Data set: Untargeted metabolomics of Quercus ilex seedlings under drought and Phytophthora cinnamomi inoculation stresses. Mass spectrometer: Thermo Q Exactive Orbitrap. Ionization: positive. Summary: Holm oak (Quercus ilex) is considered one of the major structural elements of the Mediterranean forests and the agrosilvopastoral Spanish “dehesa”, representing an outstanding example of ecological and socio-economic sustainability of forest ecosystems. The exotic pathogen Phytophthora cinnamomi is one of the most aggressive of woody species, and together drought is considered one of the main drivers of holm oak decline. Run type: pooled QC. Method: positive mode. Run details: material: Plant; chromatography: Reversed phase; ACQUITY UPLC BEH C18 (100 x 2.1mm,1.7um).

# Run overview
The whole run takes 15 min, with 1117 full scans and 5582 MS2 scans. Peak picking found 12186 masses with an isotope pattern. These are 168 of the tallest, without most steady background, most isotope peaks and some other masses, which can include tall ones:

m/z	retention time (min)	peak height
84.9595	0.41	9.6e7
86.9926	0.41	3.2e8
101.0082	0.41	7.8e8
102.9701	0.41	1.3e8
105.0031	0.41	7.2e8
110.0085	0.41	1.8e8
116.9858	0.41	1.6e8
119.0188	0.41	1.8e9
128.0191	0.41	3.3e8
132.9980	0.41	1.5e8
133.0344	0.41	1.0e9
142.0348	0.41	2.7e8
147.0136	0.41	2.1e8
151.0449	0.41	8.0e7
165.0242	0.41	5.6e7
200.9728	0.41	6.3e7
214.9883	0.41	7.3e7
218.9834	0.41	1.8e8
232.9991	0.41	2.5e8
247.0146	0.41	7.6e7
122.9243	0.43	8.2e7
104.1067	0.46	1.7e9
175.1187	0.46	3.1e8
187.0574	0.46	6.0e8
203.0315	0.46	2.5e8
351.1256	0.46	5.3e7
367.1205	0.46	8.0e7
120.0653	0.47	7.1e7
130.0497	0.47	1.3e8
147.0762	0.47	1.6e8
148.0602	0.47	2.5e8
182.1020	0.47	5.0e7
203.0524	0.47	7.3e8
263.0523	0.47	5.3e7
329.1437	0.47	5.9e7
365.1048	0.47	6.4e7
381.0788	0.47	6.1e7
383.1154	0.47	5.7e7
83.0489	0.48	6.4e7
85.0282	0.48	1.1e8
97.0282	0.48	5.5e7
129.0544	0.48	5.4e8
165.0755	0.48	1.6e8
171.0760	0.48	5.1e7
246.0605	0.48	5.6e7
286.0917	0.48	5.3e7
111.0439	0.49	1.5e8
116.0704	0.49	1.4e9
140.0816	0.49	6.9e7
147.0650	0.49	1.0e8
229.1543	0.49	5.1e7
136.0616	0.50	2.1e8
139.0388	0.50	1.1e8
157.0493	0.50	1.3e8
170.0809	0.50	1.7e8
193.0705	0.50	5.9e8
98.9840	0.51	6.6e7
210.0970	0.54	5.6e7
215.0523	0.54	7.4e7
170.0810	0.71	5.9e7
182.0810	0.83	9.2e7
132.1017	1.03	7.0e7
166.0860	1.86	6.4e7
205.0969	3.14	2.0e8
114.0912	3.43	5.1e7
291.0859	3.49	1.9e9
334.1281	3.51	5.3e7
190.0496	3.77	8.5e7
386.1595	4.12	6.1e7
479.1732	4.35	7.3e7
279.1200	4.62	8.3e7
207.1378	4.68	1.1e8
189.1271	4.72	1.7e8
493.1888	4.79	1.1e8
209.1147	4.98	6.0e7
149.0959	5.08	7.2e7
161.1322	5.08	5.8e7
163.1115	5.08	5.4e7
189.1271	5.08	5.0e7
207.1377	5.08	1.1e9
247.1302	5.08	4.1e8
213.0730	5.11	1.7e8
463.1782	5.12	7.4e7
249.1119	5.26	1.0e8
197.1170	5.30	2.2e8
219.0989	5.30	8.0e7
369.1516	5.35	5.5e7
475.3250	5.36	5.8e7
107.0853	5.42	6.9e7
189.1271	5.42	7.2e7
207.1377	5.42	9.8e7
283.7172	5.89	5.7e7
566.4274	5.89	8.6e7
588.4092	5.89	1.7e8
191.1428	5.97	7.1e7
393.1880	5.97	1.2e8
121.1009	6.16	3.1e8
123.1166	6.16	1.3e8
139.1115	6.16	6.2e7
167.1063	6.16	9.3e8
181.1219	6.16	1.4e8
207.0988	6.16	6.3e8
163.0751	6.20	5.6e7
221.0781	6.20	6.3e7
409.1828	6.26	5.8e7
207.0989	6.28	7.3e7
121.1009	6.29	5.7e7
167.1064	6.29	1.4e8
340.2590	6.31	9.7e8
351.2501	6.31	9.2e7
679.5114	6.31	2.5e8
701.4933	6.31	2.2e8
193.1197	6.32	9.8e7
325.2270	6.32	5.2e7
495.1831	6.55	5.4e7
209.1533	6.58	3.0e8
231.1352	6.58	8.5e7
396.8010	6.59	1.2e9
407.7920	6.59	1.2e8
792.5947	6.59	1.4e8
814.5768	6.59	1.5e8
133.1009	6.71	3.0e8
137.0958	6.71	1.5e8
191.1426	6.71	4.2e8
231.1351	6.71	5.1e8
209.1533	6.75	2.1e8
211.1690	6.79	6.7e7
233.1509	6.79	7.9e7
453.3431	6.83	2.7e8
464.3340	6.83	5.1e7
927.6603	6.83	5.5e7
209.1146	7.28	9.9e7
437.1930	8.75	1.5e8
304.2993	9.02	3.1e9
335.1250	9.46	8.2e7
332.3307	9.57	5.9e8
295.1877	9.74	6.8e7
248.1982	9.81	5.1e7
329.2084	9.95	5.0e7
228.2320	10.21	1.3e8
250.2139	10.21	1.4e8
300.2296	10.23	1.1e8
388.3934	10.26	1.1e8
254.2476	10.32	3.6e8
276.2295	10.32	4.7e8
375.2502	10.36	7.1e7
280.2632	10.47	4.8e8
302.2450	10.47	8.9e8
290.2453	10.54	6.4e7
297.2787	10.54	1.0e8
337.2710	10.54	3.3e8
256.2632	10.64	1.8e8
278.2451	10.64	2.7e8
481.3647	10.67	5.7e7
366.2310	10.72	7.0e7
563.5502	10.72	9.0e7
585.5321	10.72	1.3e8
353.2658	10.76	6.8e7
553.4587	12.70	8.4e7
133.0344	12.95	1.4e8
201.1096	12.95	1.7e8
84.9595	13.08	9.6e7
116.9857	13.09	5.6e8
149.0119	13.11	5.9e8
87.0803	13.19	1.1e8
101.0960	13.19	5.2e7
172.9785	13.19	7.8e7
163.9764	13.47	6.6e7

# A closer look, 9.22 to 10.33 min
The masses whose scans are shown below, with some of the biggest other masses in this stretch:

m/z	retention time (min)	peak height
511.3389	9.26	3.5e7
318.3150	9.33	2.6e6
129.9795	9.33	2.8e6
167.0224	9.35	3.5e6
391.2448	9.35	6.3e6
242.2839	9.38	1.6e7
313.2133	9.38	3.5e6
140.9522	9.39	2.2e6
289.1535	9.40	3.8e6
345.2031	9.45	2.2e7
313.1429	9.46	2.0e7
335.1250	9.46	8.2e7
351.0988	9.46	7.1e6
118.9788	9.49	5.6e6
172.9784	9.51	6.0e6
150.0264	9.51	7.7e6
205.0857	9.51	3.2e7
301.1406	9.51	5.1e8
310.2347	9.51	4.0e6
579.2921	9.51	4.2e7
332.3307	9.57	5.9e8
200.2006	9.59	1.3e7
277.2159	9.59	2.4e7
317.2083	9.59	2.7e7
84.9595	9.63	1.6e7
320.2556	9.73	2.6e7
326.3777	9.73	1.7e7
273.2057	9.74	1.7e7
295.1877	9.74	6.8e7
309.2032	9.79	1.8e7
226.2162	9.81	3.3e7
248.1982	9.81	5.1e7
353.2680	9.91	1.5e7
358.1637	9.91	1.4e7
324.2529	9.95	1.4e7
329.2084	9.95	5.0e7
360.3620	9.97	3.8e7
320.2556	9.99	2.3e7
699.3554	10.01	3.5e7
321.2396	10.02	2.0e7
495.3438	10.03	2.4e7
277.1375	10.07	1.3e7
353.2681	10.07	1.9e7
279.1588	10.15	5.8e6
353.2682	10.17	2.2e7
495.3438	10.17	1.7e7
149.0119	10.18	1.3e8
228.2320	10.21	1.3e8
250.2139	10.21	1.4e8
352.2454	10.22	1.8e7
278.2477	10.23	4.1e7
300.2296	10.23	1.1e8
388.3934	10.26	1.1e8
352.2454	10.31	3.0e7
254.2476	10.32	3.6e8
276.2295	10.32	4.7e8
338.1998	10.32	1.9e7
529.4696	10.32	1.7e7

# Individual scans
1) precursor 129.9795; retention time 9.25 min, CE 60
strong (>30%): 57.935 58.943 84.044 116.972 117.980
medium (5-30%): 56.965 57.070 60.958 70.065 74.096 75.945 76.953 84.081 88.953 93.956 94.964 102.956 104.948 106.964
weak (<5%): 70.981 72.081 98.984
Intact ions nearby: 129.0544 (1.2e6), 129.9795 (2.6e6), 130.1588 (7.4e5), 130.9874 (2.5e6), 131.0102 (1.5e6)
Reads as inorganic or metal-containing ion.

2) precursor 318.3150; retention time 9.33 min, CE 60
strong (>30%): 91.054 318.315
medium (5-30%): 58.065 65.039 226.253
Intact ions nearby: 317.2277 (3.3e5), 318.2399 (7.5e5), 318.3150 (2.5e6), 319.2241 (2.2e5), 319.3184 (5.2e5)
Likely Benzalkonium, CCCCCCCCCCCCC[N+](C)(C)Cc1ccccc1 or a close isomer (C22H40N, [M]+). Class: Benzene and substituted derivatives.
Peaks: 58.065 = C3H8N+; 65.039 = C5H5+; 91.054 = C7H7+; 226.253 = C15H32N+ loss of C7H8; 318.315 = C22H40N+ (precursor)

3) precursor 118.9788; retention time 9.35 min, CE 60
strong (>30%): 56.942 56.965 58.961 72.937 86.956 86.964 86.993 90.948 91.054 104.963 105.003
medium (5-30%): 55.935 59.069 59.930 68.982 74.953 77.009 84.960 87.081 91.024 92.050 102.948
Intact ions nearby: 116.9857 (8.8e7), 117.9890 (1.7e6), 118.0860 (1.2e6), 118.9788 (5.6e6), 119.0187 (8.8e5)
Reads as inorganic or metal-containing ion.

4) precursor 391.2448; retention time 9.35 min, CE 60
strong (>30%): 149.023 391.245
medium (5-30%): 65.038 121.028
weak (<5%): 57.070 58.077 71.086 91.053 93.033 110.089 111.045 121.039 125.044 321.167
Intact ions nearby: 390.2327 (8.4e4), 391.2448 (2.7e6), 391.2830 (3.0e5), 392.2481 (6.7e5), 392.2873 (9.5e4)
Best ion formula, uncertain: C21H36NaO5+. This spectrum alone may not be enough to confirm it.
Peaks: 57.070 = C4H9+; 65.038 = C5H5+; 71.086 = C5H11+; 121.028 = C7H5O2+; 149.023 = C8H5O3+; 321.167 = C16H26NaO5+ loss of C5H10; 391.245 = C21H36NaO5+ (precursor)
Candidates for C21H36O5 [M+Na]+, with the chance of each: 1,2r-diacetoxy-4r-hydroxy-n-heptadeca-16-yne, C#CCCCCCCCCCCCC(O)CC(COC(C)=O)OC(C)=O, p=0.07; [(2R,4R)-2-acetyloxy-1-hydroxyheptadec-16-yn-4-yl] acetate, C#CCCCCCCCCCCCC(CC(CO)OC(C)=O)OC(C)=O, p=0.07; 1,4r-diacetoxy-2r-hydroxy-n-heptadec-16-yne, C#CCCCCCCCCCCCC(CC(O)COC(C)=O)OC(C)=O, p=0.03; something else, p=0.83

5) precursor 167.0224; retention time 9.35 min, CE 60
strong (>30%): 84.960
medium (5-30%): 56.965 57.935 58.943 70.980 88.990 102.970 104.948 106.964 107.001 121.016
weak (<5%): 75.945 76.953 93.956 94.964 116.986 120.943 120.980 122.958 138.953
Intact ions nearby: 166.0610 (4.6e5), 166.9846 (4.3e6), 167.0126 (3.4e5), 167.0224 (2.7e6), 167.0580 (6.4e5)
Reads as inorganic or metal-containing ion. The spectrum may be mixed.

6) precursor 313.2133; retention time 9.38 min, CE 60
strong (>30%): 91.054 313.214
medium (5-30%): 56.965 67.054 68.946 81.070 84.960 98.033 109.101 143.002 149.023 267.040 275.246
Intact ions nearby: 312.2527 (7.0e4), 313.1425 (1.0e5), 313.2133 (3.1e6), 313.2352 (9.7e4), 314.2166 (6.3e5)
By mass alone: 109.101 C8H13+, 91.054 C7H7+, 81.070 C6H9+, 67.054 C5H7+. Often a marker: 91.054 (benzyl or tropylium); isomers are possible.

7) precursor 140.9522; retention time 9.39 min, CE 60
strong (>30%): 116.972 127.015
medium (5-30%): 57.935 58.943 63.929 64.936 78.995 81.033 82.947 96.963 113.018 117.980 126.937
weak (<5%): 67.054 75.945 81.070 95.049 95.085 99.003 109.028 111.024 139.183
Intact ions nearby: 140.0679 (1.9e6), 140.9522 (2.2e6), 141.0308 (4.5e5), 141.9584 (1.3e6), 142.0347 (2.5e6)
Mass differences fit CO2 to 96.963.

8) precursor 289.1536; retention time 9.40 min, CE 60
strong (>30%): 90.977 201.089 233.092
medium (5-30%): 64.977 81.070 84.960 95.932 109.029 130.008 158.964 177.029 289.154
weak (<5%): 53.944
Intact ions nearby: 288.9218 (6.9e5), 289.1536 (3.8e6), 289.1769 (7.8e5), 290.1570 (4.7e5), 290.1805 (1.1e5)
The ion is C12H27NaO4P+. Another ion of the same compound would help confirm this. Some main peaks are unassigned, so the spectrum may be mixed.

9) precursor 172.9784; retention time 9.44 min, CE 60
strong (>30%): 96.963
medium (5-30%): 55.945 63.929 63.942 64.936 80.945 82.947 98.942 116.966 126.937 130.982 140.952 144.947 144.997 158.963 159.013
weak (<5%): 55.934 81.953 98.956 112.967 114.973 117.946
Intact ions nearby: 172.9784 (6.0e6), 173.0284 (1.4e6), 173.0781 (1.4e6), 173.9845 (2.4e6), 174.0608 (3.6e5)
Reads as inorganic or metal-containing ion.

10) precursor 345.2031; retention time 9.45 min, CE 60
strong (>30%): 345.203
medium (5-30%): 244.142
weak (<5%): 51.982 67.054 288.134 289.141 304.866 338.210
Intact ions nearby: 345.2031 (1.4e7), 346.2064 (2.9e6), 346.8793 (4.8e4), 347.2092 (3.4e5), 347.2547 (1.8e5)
Best ion formula, uncertain: C19H30NaO4+.
Peaks: 67.054 = C5H7+; 244.142 = C14H21NaO2+•; 288.134 = C15H21NaO4+•; 289.141 = C15H22NaO4+ loss of C4H8; 345.203 = C19H30NaO4+ (precursor)

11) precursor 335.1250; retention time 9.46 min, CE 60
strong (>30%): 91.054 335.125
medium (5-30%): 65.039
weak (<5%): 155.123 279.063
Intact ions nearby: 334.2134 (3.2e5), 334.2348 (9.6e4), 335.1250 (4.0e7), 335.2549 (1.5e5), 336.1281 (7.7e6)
Likely Benzyl butyl phthalate, CCCCOC(=O)c1ccccc1C(=O)OCc1ccccc1 or a close isomer (C19H20O4, [M+Na]+). Class: Benzene and substituted derivatives. Another ion of the same compound would help confirm this.
Peaks: 65.039 = C5H5+; 91.054 = C7H7+; 335.125 = C19H20NaO4+ (precursor)

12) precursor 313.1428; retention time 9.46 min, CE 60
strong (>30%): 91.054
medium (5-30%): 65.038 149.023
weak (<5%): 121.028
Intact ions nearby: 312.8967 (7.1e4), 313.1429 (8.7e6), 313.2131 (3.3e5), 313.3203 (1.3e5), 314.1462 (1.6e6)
Comes out with scan 11, and together they fit one molecule, C19H20O4, as [M+Na]+ there and [M+H]+ here. Likely Benzyl butyl phthalate, CCCCOC(=O)c1ccccc1C(=O)OCc1ccccc1 or a close isomer (C19H20O4, [M+H]+). Class: Benzene and substituted derivatives.
Peaks: 65.038 = C5H5+; 91.054 = C7H7+; 149.023 = C8H5O3+

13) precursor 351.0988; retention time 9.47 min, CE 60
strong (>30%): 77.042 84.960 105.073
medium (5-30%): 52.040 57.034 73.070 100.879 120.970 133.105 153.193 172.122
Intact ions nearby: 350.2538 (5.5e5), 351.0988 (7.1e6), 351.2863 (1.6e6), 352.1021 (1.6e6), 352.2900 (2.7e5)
Comes out with scan 11, and the two masses fit one molecule, C19H20O4, as [M+Na]+ there and [M+K]+ here. The ion is then C19H20KO4+.

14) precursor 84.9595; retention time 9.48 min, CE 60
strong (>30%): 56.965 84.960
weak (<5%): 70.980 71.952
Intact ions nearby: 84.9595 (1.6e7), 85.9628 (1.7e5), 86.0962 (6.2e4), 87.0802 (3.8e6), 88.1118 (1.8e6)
Reads as inorganic or metal-containing ion.

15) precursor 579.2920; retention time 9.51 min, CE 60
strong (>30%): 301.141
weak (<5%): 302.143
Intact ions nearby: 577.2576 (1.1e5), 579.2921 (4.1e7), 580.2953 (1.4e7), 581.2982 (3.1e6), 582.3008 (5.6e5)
Best ion formula, uncertain: C32H44NaO8+.
Peaks: 301.141 = C16H22NaO4+

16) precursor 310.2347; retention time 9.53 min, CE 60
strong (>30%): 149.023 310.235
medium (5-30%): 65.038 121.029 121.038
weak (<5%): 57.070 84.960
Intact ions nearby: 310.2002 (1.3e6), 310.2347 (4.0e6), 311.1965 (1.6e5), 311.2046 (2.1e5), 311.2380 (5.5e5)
By mass alone: 65.038 C5H5+. Candidate ion formulas, none certain: C16H33NNaO3+ 0.21.

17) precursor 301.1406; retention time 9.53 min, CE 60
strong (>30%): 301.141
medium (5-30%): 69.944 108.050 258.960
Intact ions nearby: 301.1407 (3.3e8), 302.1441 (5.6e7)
Best ion formula, uncertain: C16H22NaO4+. Possibly formed in the source.

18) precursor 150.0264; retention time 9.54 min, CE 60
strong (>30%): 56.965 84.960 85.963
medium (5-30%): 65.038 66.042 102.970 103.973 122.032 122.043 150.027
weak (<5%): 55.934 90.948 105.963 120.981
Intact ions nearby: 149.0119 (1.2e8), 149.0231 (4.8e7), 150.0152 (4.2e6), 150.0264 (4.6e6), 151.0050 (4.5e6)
Reads as inorganic or metal-containing ion. The spectrum may be mixed.

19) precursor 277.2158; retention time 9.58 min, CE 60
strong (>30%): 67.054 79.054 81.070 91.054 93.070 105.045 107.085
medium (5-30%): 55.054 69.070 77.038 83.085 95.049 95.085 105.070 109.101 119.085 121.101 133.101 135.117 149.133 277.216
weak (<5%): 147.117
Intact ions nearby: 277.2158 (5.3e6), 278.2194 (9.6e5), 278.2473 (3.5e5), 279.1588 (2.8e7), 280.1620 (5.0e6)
A weak lead: FA 18:3;O, C18H30O3, [M+H-H2O]+.
Peaks: 55.054 = C4H7+; 67.054 = C5H7+; 69.070 = C5H9+; 77.038 = C6H5+; 79.054 = C6H7+; 81.070 = C6H9+; 83.085 = C6H11+; 91.054 = C7H7+; 93.070 = C7H9+; 95.049 = C6H7O+; 95.085 = C7H11+; 105.070 = C8H9+; 107.085 = C8H11+; 109.101 = C8H13+; 119.085 = C9H11+; 121.101 = C9H13+; 133.101 = C10H13+; 135.117 = C10H15+; 147.117 = C11H15+; 149.133 = C11H17+; 277.216 = C18H29O2+ (precursor)

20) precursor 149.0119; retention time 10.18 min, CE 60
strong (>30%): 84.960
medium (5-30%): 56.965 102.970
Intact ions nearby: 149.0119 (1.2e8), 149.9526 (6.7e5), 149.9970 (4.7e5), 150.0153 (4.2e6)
Likely calcium adduct ion: CaC3H9O4+.

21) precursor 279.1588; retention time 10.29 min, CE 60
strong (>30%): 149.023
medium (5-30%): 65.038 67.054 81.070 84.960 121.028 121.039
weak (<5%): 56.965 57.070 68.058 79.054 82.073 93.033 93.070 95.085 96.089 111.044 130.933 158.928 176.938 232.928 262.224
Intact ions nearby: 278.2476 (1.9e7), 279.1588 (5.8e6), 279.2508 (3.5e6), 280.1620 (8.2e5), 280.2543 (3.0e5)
C16H23O4+; most likely C16H22O4 as [M+H]+. No structure assigned. Class: Benzene and substituted derivatives.
Peaks: 65.038 = C5H5+; 67.054 = C5H7+; 81.070 = C6H9+; 95.085 = C7H11+; 121.028 = C7H5O2+; 149.023 = C8H5O3+
Candidates for C16H22O4 [M+H]+, with the chance of each: Dibutyl phthalate, CCCCOC(=O)c1ccccc1C(=O)OCCCC, p=0.36; Octyl hydrogen phthalate, CCCCCCCCOC(=O)c1ccccc1C(=O)O, p=0.26; Butyl isobutyl phthalate, CCCCOC(=O)c1ccccc1C(=O)OCC(C)C, p=0.05; Diisobutyl phthalate, CC(C)COC(=O)c1ccccc1C(=O)OCC(C)C, p=0.04; something else, p=0.29

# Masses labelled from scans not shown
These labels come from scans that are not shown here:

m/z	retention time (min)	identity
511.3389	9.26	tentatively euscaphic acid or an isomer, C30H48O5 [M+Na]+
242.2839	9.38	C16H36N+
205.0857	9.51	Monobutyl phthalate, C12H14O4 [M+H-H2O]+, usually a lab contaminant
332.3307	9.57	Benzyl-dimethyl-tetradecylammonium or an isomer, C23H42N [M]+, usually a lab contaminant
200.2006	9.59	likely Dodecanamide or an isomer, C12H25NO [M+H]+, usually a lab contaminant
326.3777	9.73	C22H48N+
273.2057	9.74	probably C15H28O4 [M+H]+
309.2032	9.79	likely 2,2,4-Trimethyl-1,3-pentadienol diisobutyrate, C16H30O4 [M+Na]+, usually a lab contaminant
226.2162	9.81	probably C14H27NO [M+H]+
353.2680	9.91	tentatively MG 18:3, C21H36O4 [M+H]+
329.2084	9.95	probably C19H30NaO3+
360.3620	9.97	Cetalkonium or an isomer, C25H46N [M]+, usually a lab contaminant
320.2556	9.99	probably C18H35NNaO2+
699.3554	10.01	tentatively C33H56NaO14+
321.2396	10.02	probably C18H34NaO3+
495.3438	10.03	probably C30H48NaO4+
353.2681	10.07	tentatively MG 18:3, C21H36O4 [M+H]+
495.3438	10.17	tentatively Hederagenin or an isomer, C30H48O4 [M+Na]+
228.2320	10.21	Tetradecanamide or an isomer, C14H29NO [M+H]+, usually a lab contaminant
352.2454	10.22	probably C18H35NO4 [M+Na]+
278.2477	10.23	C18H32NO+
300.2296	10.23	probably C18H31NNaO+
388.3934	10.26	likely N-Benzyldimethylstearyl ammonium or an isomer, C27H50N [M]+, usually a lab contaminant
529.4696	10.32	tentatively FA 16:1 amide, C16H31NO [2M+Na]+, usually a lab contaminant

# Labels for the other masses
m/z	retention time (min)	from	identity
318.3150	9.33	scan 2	likely Benzalkonium or an isomer, C22H40N [M]+, usually a lab contaminant
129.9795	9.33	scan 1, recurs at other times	probably an inorganic or metal-containing ion (perhaps background, or a peak's tail)
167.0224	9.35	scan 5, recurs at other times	probably an inorganic or metal-containing ion (perhaps background, or a peak's tail)
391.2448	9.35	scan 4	tentatively C21H36NaO5+
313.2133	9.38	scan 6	no label
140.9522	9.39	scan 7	no label
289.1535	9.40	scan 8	probably C12H27NaO4P+ (the spectrum may be mixed)
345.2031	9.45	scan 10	tentatively C19H30NaO4+
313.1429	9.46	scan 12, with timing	probably [M+H]+ of the molecule that gives 335.1250 (likely Benzyl butyl phthalate or an isomer), usually a lab contaminant
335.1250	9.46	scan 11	likely Benzyl butyl phthalate or an isomer, C19H20O4 [M+Na]+, usually a lab contaminant
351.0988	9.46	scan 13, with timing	probably [M+K]+ of the molecule that gives 335.1250 (likely Benzyl butyl phthalate or an isomer), usually a lab contaminant
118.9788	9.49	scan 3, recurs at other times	probably an inorganic or metal-containing ion (perhaps background, or a peak's tail)
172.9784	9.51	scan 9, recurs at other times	probably an inorganic or metal-containing ion (perhaps background, or a peak's tail)
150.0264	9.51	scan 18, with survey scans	probably an isotope peak of 149.0230
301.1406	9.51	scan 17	tentatively C16H22NaO4+
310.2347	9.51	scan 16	no label
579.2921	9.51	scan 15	tentatively C32H44NaO8+
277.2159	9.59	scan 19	tentatively FA 18:3;O, C18H30O3 [M+H-H2O]+
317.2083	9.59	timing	probably [M+Na]+ of the molecule that gives 277.2159 (tentatively FA 18:3;O)
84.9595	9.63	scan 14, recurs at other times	probably an inorganic or metal-containing ion (perhaps background, or a peak's tail)
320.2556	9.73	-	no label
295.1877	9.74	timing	probably [M+Na]+ of the molecule that gives 273.2057 (C15H28O4)
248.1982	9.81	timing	probably [M+Na]+ of the molecule that gives 226.2162 (C14H27NO)
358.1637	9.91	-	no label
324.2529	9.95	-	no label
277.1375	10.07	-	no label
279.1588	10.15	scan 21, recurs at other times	probably C16H22O4 [M+H]+ (perhaps background, or a peak's tail)
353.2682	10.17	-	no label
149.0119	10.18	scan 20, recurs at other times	probably a calcium adduct ion (perhaps background, or a peak's tail)
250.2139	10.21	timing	probably [M+Na]+ of the molecule that gives 228.2320 (Tetradecanamide or an isomer), usually a lab contaminant
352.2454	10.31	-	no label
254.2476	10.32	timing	probably [M+H]+ of the molecule that gives 529.4696 (tentatively FA 16:1 amide), usually a lab contaminant
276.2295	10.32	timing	probably [M+Na]+ of the molecule that gives 529.4696 (tentatively FA 16:1 amide), usually a lab contaminant
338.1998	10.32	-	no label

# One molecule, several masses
- At 9.46 min, 3 masses probably come from one molecule, likely Benzyl butyl phthalate or an isomer (C19H20O4), usually a lab contaminant: 335.1250 [M+Na]+, 313.1429 [M+H]+ and 351.0988 [M+K]+.
- At 9.59 min, 2 masses probably come from one molecule, tentatively FA 18:3;O (C18H30O3): 277.2159 [M+H-H2O]+ and 317.2083 [M+Na]+.
- At 9.74 min, 2 masses probably come from one molecule, C15H28O4: 273.2057 [M+H]+ and 295.1877 [M+Na]+.
- At 9.81 min, 2 masses probably come from one molecule, C14H27NO: 226.2162 [M+H]+ and 248.1982 [M+Na]+.
- At 10.21 min, 2 masses probably come from one molecule, Tetradecanamide or an isomer (C14H29NO), usually a lab contaminant: 228.2320 [M+H]+ and 250.2139 [M+Na]+.
- At 10.32 min, 3 masses probably come from one molecule, tentatively FA 16:1 amide (C16H31NO), usually a lab contaminant: 529.4696 [2M+Na]+, 254.2476 [M+H]+ and 276.2295 [M+Na]+.